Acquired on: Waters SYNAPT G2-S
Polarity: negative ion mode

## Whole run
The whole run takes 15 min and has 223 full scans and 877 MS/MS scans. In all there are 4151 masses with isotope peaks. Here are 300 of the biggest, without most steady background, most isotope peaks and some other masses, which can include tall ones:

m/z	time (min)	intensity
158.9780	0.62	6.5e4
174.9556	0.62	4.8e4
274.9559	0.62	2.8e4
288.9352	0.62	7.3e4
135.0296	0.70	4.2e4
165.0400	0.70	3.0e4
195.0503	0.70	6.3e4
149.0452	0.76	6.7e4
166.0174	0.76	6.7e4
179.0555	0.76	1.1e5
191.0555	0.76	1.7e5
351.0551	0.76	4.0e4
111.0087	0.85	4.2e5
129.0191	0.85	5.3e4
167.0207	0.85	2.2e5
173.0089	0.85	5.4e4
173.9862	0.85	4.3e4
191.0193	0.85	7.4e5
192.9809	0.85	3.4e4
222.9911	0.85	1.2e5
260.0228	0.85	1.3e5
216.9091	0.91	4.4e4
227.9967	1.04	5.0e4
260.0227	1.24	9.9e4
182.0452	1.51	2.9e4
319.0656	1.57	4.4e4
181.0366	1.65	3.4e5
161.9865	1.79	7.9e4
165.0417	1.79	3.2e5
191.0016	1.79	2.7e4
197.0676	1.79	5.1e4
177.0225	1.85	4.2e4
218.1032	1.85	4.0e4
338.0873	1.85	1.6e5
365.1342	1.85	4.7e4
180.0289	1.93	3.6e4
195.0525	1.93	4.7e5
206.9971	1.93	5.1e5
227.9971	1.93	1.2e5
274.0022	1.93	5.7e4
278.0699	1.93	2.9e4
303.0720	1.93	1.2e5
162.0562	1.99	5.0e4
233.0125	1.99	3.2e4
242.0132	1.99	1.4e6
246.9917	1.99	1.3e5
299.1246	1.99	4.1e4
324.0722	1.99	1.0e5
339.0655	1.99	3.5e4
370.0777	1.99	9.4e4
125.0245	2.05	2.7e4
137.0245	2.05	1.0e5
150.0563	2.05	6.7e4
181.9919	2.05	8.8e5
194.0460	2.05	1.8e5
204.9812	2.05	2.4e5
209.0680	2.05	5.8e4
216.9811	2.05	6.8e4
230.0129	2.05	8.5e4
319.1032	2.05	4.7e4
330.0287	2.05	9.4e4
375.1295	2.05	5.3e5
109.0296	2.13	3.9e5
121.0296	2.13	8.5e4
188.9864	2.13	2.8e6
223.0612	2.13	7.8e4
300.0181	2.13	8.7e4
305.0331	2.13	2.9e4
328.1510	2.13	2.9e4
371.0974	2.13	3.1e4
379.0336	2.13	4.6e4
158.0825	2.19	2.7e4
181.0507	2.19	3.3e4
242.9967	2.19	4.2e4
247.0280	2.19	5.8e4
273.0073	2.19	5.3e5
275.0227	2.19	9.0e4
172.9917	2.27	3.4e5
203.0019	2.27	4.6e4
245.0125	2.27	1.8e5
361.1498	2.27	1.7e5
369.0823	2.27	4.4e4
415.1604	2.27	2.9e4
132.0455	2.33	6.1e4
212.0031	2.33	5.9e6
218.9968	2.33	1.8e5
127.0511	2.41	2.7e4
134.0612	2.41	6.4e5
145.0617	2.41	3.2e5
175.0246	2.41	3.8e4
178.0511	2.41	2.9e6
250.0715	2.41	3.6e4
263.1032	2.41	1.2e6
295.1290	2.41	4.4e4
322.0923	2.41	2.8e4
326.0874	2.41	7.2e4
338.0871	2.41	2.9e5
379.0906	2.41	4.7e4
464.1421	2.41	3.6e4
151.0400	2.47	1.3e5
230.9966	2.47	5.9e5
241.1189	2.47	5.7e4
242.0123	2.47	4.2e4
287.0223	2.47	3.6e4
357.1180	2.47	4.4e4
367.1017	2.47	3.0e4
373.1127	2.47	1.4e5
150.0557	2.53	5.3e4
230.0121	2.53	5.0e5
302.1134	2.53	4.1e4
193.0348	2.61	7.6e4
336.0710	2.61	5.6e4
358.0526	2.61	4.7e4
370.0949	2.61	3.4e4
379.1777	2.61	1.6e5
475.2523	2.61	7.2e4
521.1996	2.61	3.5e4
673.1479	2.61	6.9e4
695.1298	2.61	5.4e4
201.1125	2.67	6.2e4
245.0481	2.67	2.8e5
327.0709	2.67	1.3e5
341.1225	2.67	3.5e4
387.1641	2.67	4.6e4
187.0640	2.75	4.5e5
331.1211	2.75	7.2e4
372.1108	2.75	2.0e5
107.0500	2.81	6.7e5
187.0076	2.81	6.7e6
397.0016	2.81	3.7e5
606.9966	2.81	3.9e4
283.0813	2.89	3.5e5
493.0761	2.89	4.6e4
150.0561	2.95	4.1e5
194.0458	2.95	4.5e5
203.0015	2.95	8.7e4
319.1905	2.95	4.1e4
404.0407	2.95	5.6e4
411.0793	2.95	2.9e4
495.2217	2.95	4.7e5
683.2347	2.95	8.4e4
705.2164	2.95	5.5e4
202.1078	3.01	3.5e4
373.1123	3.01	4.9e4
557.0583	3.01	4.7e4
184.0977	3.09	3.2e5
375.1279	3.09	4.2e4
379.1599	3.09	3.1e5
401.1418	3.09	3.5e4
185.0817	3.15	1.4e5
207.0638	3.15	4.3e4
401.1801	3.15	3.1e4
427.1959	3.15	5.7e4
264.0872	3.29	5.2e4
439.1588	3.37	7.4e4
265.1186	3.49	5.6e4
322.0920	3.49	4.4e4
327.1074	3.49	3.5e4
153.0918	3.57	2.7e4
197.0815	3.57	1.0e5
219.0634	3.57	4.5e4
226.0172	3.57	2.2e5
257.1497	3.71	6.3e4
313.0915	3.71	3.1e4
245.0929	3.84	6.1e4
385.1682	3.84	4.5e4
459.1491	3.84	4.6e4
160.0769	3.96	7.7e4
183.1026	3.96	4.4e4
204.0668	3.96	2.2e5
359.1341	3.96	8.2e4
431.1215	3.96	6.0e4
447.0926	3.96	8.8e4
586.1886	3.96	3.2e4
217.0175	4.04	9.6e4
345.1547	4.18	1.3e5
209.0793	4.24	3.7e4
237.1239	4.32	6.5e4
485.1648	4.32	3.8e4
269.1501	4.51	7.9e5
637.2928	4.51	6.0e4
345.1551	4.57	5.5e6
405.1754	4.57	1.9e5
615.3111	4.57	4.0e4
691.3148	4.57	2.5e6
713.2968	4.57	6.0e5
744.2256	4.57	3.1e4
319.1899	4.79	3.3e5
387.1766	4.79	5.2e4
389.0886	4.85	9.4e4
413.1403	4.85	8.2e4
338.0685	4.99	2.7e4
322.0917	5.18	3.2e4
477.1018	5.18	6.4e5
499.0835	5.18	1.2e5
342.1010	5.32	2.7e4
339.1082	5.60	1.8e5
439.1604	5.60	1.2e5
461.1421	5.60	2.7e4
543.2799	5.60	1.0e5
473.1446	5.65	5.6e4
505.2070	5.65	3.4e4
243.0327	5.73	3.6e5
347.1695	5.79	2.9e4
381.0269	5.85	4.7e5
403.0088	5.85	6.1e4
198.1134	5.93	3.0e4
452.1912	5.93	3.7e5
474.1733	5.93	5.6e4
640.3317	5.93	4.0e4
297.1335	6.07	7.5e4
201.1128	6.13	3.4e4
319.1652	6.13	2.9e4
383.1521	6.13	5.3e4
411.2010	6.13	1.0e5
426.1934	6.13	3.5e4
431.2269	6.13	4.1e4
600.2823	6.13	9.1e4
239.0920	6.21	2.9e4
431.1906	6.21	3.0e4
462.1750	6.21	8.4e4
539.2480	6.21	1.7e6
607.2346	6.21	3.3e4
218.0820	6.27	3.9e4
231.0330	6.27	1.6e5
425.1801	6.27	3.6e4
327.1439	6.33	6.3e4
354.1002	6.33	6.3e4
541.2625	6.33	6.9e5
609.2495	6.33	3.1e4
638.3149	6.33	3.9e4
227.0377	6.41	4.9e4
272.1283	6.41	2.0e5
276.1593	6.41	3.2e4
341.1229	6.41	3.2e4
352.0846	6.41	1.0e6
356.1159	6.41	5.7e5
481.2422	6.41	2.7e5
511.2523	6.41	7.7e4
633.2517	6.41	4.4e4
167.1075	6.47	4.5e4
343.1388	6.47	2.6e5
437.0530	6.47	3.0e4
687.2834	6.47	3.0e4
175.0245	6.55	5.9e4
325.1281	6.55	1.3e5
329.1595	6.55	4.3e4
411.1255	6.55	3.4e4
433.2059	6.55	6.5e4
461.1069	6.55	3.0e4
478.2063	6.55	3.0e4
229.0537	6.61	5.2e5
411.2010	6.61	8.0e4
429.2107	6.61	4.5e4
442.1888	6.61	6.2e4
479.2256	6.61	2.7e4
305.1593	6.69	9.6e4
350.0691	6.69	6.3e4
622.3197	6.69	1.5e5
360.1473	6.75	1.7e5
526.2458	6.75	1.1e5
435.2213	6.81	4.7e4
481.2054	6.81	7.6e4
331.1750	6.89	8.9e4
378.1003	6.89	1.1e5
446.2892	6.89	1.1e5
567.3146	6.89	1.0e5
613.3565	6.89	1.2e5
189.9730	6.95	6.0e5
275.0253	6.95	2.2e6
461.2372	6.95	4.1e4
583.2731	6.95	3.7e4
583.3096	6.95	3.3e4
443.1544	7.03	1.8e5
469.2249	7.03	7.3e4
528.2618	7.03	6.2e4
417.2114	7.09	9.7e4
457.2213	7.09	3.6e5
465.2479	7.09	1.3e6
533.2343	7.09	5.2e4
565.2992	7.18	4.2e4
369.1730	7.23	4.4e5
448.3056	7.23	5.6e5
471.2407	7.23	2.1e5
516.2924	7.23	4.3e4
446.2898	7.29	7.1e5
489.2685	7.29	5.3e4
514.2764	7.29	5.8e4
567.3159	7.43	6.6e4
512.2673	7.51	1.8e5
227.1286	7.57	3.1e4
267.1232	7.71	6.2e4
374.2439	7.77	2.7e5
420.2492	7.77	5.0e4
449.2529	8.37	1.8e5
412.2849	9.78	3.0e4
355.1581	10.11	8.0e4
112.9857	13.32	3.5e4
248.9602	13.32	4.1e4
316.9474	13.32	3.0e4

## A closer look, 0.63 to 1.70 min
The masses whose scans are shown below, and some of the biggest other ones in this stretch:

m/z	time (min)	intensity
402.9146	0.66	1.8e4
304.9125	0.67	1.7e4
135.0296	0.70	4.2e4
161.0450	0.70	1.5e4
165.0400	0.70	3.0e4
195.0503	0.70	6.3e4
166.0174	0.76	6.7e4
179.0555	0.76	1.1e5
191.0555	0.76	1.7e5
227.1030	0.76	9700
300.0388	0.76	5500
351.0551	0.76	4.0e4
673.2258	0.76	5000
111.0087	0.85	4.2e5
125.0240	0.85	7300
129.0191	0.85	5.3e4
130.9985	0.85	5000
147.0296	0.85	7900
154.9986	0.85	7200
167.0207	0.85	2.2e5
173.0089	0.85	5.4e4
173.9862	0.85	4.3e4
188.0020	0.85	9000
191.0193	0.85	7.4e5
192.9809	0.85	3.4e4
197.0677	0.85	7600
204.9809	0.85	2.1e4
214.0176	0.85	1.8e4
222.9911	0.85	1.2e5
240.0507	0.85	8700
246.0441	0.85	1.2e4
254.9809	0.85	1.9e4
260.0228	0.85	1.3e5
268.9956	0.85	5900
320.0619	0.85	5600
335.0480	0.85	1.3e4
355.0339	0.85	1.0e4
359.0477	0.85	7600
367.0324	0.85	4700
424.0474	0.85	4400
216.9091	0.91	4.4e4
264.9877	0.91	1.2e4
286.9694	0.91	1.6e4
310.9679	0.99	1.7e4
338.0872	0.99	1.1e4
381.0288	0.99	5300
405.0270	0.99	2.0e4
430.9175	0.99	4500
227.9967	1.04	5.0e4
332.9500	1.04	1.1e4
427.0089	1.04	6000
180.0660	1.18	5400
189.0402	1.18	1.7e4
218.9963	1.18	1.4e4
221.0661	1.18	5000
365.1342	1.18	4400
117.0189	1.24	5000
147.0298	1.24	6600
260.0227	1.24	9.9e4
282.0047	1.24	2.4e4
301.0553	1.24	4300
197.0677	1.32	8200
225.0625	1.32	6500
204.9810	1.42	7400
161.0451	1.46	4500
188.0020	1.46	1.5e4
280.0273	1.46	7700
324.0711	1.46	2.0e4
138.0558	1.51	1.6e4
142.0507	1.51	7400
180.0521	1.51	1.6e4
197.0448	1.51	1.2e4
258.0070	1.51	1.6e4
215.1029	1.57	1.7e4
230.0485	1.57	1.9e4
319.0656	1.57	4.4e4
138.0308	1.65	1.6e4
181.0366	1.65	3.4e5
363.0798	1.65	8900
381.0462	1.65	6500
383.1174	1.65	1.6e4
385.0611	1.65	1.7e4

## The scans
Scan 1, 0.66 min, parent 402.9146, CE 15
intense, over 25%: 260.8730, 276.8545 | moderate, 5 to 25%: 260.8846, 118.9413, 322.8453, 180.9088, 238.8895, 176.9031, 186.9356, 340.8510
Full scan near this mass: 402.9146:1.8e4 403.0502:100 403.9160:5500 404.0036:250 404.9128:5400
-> Likely inorganic or metal-containing ion.

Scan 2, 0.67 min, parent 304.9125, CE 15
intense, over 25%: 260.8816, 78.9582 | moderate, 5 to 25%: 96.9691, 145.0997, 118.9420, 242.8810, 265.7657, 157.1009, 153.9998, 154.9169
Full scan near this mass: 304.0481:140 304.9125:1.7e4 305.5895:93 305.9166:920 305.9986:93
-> Likely inorganic or metal-containing ion. A better scan would help confirm this.

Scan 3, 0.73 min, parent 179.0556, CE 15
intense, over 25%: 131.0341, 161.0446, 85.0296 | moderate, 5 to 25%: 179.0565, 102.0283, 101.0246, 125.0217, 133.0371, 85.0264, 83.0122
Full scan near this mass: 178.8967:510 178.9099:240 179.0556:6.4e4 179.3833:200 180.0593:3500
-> C6H11O6-; most likely C6H12O6 as [M-H]-. No structure assigned.
Chance of each structure for C6H12O6 [M-H]-:
- 3-deoxy-arabino-hexonic acid, O=C(O)C(O)CC(O)C(O)CO, p=0.32
- Isosaccharinic acid, O=C(O)C(O)(CO)CC(O)CO, p=0.07
- something else, p=0.61
Peaks:
- 179.0565 C6H11O6- precursor
- 161.0446 C6H9O5- (H2O lost)
- 131.0341 C5H7O4- (CH4O2 lost)
- 101.0246 C4H5O3- (C2H6O3 lost)
- 85.0296 C4H5O2- (C2H6O4 lost)

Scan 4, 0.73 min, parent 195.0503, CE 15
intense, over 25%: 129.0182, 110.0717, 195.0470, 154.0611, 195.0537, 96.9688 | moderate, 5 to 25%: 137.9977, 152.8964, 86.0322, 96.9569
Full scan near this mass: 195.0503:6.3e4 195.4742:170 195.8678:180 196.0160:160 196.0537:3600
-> C6H11O7-; most likely C6H12O7 as [M-H]-. No structure assigned. Much of the strong signal is not assigned to this ion.

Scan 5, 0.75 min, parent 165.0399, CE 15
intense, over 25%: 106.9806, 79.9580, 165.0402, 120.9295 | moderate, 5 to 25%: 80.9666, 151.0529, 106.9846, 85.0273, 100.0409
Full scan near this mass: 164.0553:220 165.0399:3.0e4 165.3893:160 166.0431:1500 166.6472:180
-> Best ion formula, uncertain: C5H9O6-. A better scan would help confirm this. Much of the strong signal is not assigned to this ion.

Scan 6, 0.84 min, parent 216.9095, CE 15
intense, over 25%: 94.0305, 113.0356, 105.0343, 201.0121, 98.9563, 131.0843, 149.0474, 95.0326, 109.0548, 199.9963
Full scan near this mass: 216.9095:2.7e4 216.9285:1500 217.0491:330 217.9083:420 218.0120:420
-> Likely inorganic or metal-containing ion. A better scan would help confirm this.

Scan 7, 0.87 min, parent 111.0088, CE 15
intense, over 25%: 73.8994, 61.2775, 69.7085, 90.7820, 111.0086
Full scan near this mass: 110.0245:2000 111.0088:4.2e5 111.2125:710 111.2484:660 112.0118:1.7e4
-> Best ion formula, uncertain: C5H3O3-. Possibly formed in the source. Much of the strong signal is not assigned to this ion.

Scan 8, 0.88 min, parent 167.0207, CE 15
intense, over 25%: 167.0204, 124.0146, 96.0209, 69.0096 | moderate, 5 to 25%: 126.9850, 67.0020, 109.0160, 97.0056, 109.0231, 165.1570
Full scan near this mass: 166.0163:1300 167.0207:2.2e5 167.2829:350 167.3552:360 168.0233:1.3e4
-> [M-H]- of C5H4N4O3, probably Uric acid, O=c1[nH]c(=O)c2[nH]c(O)nc2[nH]1.
Chance of each structure for C5H4N4O3 [M-H]-:
- Uric acid, O=c1[nH]c(=O)c2[nH]c(O)nc2[nH]1, p=0.70
- something else, p=0.30
Peaks:
- 167.0204 C5H3N4O3- precursor
- 124.0146 C4H2N3O2- (HNCO lost)
- 97.0056 C3HN2O2- (C2H2N2O lost)
- 96.0209 C3H2N3O- (C2HNO2 lost)
- 69.0096 C2HN2O- (C3H2N2O2 lost)

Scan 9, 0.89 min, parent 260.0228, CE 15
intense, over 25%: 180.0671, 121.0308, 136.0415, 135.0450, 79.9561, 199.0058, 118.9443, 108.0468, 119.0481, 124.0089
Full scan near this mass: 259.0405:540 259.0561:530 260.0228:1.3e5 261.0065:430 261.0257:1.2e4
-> Best ion formula, uncertain: C9H10NO6S-.
Peaks:
- 199.0058 C8H7O4S- (CH3NO2 lost)
- 180.0671 C9H10NO3- (SO3 lost)
- 136.0415 C7H6NO2-
- 135.0450 C8H7O2-
- 124.0089 C2H6NO3S-
- 121.0308 C7H5O2-
- 108.0468 C6H6NO-

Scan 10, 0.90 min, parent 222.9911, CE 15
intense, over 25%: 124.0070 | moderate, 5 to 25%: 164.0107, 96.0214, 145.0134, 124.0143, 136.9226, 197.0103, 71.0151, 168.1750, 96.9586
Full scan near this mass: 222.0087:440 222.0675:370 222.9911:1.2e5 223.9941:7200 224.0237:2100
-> Composition C6H7O7S-; not identified further. A better scan would help confirm this. Much of the strong signal is not assigned to this ion.

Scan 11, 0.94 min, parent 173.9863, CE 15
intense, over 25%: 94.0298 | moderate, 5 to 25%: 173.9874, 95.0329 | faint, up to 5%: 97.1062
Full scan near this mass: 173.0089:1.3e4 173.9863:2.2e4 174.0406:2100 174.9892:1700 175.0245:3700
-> C5H4NO4S-; most likely C5H5NO4S as [M-H]-. No structure assigned.
Peaks:
- 173.9874 C5H4NO4S- precursor
- 94.0298 C5H4NO- (SO3 lost)

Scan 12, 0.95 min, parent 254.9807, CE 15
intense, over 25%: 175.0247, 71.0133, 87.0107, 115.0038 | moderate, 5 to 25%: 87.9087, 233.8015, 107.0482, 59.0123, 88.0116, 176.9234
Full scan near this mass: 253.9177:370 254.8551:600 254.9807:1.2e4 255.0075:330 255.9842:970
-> C6H7O9S-; most likely C6H8O9S as [M-H]-. No structure assigned. A better scan would help confirm this.
Chance of each structure for C6H8O9S [M-H]-:
- ascorbic acid 2-sulfate, O=C1OC(C(O)CO)C(O)=C1OS(=O)(=O)O, p=0.21
- something else, p=0.79
Peaks:
- 175.0247 C6H7O6- (SO3 lost)
- 115.0038 C4H3O4-
- 71.0133 C3H3O2-

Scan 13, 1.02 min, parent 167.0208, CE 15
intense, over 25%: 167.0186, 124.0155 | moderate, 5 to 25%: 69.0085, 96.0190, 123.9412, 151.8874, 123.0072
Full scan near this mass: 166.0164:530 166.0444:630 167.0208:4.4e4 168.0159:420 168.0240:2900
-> Losses from the precursor: HNCO to 124.0155. Ranked ion formulas (unconfirmed): C5H3N4O3- 0.88. Top candidate: [M-H]- of C5H4N4O3. If C5H3N4O3-: assigned product ions: 124.0155 C4H2N3O2-, 69.0085 C2HN2O-. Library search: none.

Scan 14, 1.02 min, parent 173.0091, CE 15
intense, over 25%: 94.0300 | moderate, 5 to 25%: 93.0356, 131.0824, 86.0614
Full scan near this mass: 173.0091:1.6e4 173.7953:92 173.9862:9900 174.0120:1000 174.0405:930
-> Best ion formula, uncertain: C6H5O6-. Much of the strong signal is not assigned to this ion.

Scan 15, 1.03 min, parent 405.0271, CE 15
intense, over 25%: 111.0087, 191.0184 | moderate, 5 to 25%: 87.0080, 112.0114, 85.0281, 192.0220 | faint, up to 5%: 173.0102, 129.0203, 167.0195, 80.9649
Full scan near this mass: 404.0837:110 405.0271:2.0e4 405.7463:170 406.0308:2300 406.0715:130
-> Fragments with one fitting formula: 111.0087 C5H3O3-, 87.0080 C3H3O3-. Ranked ion formulas (unconfirmed): C12H14N4O8PS- 0.10. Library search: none.

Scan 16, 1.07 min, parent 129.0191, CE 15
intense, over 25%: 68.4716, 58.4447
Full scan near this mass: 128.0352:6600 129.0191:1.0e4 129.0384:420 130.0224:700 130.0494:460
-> Composition C5H5O4-; not identified further. A better scan would help confirm this. Much of the strong signal is not assigned to this ion.

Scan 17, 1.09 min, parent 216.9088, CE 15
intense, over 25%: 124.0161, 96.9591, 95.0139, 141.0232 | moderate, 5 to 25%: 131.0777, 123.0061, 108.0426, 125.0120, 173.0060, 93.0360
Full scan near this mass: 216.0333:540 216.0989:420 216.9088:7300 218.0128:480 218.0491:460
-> Likely inorganic or metal-containing ion. A better scan would help confirm this.

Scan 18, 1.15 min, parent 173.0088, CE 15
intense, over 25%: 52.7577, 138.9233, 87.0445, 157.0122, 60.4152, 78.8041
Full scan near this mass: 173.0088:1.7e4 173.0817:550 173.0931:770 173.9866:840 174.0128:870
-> Best ion formula, uncertain: C6H5O6-. Much of the strong signal is not assigned to this ion.

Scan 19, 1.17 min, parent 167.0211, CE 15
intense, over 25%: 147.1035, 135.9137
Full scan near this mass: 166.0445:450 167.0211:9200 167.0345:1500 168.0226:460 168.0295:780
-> Composition C5H3N4O3-; not identified further. A better scan would help confirm this. Much of the strong signal is not assigned to this ion.

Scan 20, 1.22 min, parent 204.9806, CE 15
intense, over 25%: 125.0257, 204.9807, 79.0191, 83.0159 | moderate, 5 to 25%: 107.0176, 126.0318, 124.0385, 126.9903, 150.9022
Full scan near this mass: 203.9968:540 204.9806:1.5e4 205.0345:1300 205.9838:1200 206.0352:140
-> C6H5O6S-; most likely C6H6O6S as [M-H]-. No structure assigned. A better scan would help confirm this.
Chance of each structure for C6H6O6S [M-H]-:
- Pyrogallol-2-O-sulfate, O=S(=O)(O)Oc1c(O)cccc1O, p=0.06
- 4-hydroxycatechol sulfate, O=S(=O)(O)Oc1cc(O)ccc1O, p=0.06
- Pyrogallol-1-O-sulphate, O=S(=O)(O)Oc1cccc(O)c1O, p=0.04
- (3,4-dihydroxyphenyl) hydrogen sulfate, O=S(=O)(O)Oc1ccc(O)c(O)c1 (in silico), p=0.03
- something else, p=0.81
Peaks:
- 204.9807 C6H5O6S- precursor
- 125.0257 C6H5O3- (SO3 lost)
- 79.0191 C5H3O-

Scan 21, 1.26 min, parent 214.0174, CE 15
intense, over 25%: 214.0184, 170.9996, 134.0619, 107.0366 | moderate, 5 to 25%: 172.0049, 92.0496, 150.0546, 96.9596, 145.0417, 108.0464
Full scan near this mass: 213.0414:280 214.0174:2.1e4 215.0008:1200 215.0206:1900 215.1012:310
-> [M-H]- of C8H9NO4S, probably 4-acetamidobenzenesulfonic acid, CC(=O)Nc1ccc(S(=O)(=O)O)cc1.
Chance of each structure for C8H9NO4S [M-H]-:
- 4-acetamidobenzenesulfonic acid, CC(=O)Nc1ccc(S(=O)(=O)O)cc1, p=0.73
- something else, p=0.27
Peaks:
- 214.0184 C8H8NO4S- precursor
- 134.0619 C8H8NO- (piece *c1ccc(NC(C)=O)cc1)
- 108.0464 C6H6NO-
- 96.9596 HO4S-
- 92.0496 C6H6N-

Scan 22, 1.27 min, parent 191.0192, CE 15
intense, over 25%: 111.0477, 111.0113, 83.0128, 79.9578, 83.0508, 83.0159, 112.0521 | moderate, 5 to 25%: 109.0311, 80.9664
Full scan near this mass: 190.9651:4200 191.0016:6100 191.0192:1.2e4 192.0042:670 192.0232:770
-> Best ion formula, uncertain: C6H7O7-. Much of the strong signal is not assigned to this ion. The spectrum may be mixed.

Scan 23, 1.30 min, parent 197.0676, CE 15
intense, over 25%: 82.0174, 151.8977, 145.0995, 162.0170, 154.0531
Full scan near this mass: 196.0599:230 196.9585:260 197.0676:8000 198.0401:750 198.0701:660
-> Best ion formula, uncertain: C7H9N4O3-. A better scan would help confirm this. Much of the strong signal is not assigned to this ion.

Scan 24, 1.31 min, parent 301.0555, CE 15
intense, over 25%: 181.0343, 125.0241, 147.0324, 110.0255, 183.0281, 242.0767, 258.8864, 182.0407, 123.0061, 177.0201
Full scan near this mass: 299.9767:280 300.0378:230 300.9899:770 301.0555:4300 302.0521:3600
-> Losses from the precursor: C6H8O6 to 125.0241. Fragments with one fitting formula: 110.0255 C5H4NO2-. Ranked ion formulas (unconfirmed): C10H13ClF3N2O3- 0.34. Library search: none.

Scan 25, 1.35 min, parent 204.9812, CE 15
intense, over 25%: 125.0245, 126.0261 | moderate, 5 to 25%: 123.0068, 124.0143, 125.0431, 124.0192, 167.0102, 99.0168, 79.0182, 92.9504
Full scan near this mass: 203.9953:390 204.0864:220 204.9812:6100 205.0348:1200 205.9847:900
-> Composition C6H5O6S-; not identified further. A better scan would help confirm this. Much of the strong signal is not assigned to this ion.

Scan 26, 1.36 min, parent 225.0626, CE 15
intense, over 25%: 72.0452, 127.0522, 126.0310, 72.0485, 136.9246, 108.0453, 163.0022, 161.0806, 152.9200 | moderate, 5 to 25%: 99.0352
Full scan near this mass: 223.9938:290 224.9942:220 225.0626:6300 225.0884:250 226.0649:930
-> Best ion formula, uncertain: C8H9N4O4-. A better scan would help confirm this.

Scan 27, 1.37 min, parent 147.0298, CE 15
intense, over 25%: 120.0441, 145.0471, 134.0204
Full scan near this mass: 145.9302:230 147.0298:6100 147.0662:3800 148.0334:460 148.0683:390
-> Best ion formula, uncertain: C5H7O5-. Much of the strong signal is not assigned to this ion.

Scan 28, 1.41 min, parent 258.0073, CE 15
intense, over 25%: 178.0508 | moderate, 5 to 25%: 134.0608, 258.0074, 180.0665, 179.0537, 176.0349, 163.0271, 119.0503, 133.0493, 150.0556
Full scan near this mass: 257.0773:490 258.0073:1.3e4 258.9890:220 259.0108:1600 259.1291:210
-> C9H8NO6S-; most likely C9H9NO6S as [M-H]-. No structure assigned.
Peaks:
- 258.0074 C9H8NO6S- precursor
- 178.0508 C9H8NO3- (SO3 lost)
- 176.0349 C9H6NO3- (H2O3S lost)
- 150.0556 C8H8NO2-
- 134.0608 C8H8NO-
- 119.0503 C8H7O-

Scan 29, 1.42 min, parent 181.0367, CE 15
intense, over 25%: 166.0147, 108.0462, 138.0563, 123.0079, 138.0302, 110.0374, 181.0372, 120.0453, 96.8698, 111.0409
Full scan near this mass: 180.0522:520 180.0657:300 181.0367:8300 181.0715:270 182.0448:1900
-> C6H5N4O3-; most likely C6H6N4O3 as [M-H]-. No structure assigned.

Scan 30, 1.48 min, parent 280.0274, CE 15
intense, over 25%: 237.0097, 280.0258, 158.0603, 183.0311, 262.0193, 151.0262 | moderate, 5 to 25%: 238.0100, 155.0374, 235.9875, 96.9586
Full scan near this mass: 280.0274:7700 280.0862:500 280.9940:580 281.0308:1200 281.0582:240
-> Ranked ion formulas (unconfirmed): C12H10NO5S- 0.51. Top candidate: [M-H]- of C12H11NO5S. If C12H10NO5S-: assigned product ions: 262.0193 C12H8NO4S-, 183.0311 C8H7O5-, 158.0603 C10H8NO-. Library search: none.

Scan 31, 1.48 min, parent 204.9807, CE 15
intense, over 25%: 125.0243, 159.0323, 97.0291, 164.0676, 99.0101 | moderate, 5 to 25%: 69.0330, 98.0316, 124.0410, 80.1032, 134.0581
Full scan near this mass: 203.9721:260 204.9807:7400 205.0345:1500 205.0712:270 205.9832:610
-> Tentatively 3-Hydroxy-2-methyl-4-pyrone sulfate, Cc1occc(=O)c1OS(=O)(=O)O or a related isomer (C6H6O6S, [M-H]-). Much of the strong signal is not assigned to this ion.

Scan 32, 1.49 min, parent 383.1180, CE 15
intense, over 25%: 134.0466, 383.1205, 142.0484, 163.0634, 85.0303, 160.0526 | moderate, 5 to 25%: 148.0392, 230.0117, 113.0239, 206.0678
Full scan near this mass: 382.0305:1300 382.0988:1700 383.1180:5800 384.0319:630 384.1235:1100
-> Best ion formula, uncertain: C14H23O12-. A better scan would help confirm this. Much of the strong signal is not assigned to this ion.

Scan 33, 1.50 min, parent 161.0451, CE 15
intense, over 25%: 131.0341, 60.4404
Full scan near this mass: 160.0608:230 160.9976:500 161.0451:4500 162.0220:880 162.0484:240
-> Best ion formula, uncertain: C6H9O5-. A better scan would help confirm this.
Chance of each structure for C6H10O5 [M-H]-:
- 2,5,6-trihydroxy-3-oxohexanal, O=CC(O)C(=O)CC(O)CO, p=0.06
- 1-Deoxy-erythro-hexo-2,3-diulose, CC(=O)C1(O)OCC(O)C1O, p=0.03
- CC(=O)OC(C)C(O)C(=O)O (in silico), p=0.03
- something else, p=0.88
Peaks:
- 131.0341 C5H7O4- (CH2O lost)

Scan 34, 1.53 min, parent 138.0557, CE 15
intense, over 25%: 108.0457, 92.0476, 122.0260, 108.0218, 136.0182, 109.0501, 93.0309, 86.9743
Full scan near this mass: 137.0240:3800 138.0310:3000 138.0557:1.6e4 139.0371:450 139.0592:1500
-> Composition C7H8NO2-; not identified further.

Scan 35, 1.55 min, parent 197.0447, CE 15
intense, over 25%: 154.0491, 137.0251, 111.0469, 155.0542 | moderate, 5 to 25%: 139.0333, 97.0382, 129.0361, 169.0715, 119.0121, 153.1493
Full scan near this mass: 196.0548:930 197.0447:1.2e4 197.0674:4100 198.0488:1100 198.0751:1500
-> Composition C9H9O5-; not identified further. Much of the strong signal is not assigned to this ion.

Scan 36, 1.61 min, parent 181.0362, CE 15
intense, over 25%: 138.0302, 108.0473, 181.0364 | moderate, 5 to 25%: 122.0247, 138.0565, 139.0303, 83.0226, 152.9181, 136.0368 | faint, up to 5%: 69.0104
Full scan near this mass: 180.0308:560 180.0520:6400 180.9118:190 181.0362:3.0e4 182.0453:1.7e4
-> Composition C6H5N4O3-; not identified further. A better scan would help confirm this.

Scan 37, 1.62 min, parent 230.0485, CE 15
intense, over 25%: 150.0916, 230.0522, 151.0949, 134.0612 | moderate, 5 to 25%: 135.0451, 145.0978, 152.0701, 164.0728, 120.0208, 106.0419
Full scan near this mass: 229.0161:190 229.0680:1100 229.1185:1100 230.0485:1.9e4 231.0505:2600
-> C9H12NO4S-; most likely C9H13NO4S as [M-H]-. No structure assigned. Class: Organic sulfuric acids and derivatives. A better scan would help confirm this.
Chance of each structure for C9H13NO4S [M-H]-:
- CN(C)Cc1cccc(OS(=O)(=O)O)c1 (in silico), p=0.10
- something else, p=0.90
Peaks:
- 230.0522 C9H12NO4S- precursor
- 164.0728 C9H10NO2- (H2O2S lost)
- 150.0916 C9H12NO- (SO3 lost)
- 135.0451 C8H7O2- (CH5NO2S lost)
- 134.0612 C8H8NO- (CH4O3S lost)

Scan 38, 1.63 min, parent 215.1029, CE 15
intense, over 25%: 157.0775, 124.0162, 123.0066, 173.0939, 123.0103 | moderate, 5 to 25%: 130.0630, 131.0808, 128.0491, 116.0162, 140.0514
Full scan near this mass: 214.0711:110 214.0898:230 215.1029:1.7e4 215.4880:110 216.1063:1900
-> Composition C9H15N2O4-; not identified further. Class: Carboxylic acids and derivatives. A better scan would help confirm this.
Peaks:
- 173.0939 C7H13N2O3- (C2H2O lost)

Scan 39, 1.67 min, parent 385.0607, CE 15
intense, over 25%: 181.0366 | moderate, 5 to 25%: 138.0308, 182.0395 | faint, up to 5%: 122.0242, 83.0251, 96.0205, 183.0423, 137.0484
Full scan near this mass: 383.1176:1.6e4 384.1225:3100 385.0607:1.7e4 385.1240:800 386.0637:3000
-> This mass peaks at the same time as that of scan 29, and the two masses fit one molecule, C6H6N4O3, as [M-H]- there and [2M+Na-2H]- here. That would make the ion C12H10N8NaO6-.
Peaks:
- 181.0366 C6H5N4O3-
- 138.0308 C5H4N3O2-

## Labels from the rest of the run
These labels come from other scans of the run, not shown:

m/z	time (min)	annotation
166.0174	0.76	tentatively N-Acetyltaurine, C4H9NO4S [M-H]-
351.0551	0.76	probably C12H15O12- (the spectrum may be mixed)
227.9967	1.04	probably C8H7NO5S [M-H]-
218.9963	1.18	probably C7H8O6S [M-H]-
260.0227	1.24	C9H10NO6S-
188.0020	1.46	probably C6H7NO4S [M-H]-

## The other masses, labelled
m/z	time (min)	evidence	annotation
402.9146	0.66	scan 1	probably an inorganic or metal-containing ion
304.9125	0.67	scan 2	probably an inorganic or metal-containing ion
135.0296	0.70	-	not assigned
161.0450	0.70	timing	probably [M-H-H2O]- of the molecule that gives 179.0555 (C6H12O6)
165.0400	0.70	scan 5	tentatively C5H9O6- (the spectrum may be mixed)
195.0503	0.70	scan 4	probably C6H12O7 [M-H]- (the spectrum may be mixed)
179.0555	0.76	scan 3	probably C6H12O6 [M-H]-
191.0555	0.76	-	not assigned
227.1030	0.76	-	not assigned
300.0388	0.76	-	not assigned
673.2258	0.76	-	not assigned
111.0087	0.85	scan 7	tentatively C5H3O3- (the spectrum may be mixed)
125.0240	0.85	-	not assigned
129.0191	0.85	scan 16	probably C5H5O4- (the spectrum may be mixed)
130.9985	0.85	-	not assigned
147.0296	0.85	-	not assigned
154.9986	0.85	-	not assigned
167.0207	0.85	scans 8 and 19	likely Uric acid, C5H4N4O3 [M-H]-
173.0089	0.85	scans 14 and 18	tentatively C6H5O6- (the spectrum may be mixed)
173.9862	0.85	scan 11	probably C5H5NO4S [M-H]-
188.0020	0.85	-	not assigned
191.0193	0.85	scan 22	tentatively C6H7O7- (the spectrum may be mixed)
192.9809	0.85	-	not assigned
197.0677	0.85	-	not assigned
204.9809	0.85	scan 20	probably C6H6O6S [M-H]-
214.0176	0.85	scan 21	likely 4-acetamidobenzenesulfonic acid, C8H9NO4S [M-H]-
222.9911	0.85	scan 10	probably C6H7O7S- (the spectrum may be mixed)
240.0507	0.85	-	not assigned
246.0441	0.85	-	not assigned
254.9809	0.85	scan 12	probably C6H8O9S [M-H]-
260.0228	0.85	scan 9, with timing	probably [M+HCOO]- of the molecule that gives 214.0176 (likely 4-acetamidobenzenesulfonic acid)
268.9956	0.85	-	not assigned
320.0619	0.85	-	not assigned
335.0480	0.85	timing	probably [2M-H]- of the molecule that gives 167.0207 (likely Uric acid)
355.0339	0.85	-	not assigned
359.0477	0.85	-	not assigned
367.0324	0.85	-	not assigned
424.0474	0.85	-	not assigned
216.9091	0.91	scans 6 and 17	probably an inorganic or metal-containing ion
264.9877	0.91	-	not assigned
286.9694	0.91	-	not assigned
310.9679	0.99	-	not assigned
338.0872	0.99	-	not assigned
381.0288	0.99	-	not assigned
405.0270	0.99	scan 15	not assigned
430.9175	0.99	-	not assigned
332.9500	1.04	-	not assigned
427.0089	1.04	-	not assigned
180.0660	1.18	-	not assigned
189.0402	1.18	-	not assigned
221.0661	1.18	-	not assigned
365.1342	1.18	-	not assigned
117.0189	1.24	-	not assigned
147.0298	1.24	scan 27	tentatively C5H7O5- (the spectrum may be mixed)
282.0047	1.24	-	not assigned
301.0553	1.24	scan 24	not assigned
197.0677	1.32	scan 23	tentatively C7H9N4O3- (the spectrum may be mixed)
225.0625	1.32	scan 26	tentatively C8H9N4O4-
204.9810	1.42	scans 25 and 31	tentatively 3-Hydroxy-2-methyl-4-pyrone sulfate or an isomer, C6H6O6S [M-H]- (the spectrum may be mixed)
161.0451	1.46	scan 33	tentatively C6H9O5-
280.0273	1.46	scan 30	not assigned
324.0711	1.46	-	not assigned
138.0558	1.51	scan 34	probably C7H8NO2-
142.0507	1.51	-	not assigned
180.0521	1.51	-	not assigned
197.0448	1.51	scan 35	probably C9H9O5- (the spectrum may be mixed)
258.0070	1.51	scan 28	probably C9H9NO6S [M-H]-
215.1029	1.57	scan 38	probably C9H15N2O4-
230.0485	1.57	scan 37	probably C9H13NO4S [M-H]-
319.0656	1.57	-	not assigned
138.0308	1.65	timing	probably an in-source fragment of the molecule that gives 181.0366 (C6H6N4O3)
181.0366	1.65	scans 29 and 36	probably C6H6N4O3 [M-H]-
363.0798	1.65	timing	probably [2M-H]- of the molecule that gives 181.0366 (C6H6N4O3)
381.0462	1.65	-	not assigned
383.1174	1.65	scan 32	tentatively C14H23O12- (the spectrum may be mixed)
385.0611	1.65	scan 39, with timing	probably [2M+Na-2H]- of the molecule that gives 181.0366 (C6H6N4O3)

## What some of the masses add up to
- At 0.76 min, 2 masses probably come from one molecule, C6H12O6: 179.0555 [M-H]- and 161.0450 [M-H-H2O]-.
- At 0.85 min, 2 masses probably come from one molecule, likely Uric acid (C5H4N4O3): 167.0207 [M-H]- and 335.0480 [2M-H]-.
- At 0.85 min, 2 masses probably come from one molecule, likely 4-acetamidobenzenesulfonic acid (C8H9NO4S): 214.0176 [M-H]- and 260.0228 [M+HCOO]-.
- At 1.65 min, 4 masses probably come from one molecule, C6H6N4O3: 181.0366 [M-H]-, 363.0798 [2M-H]-, 385.0611 [2M+Na-2H]- and 138.0308 fragment.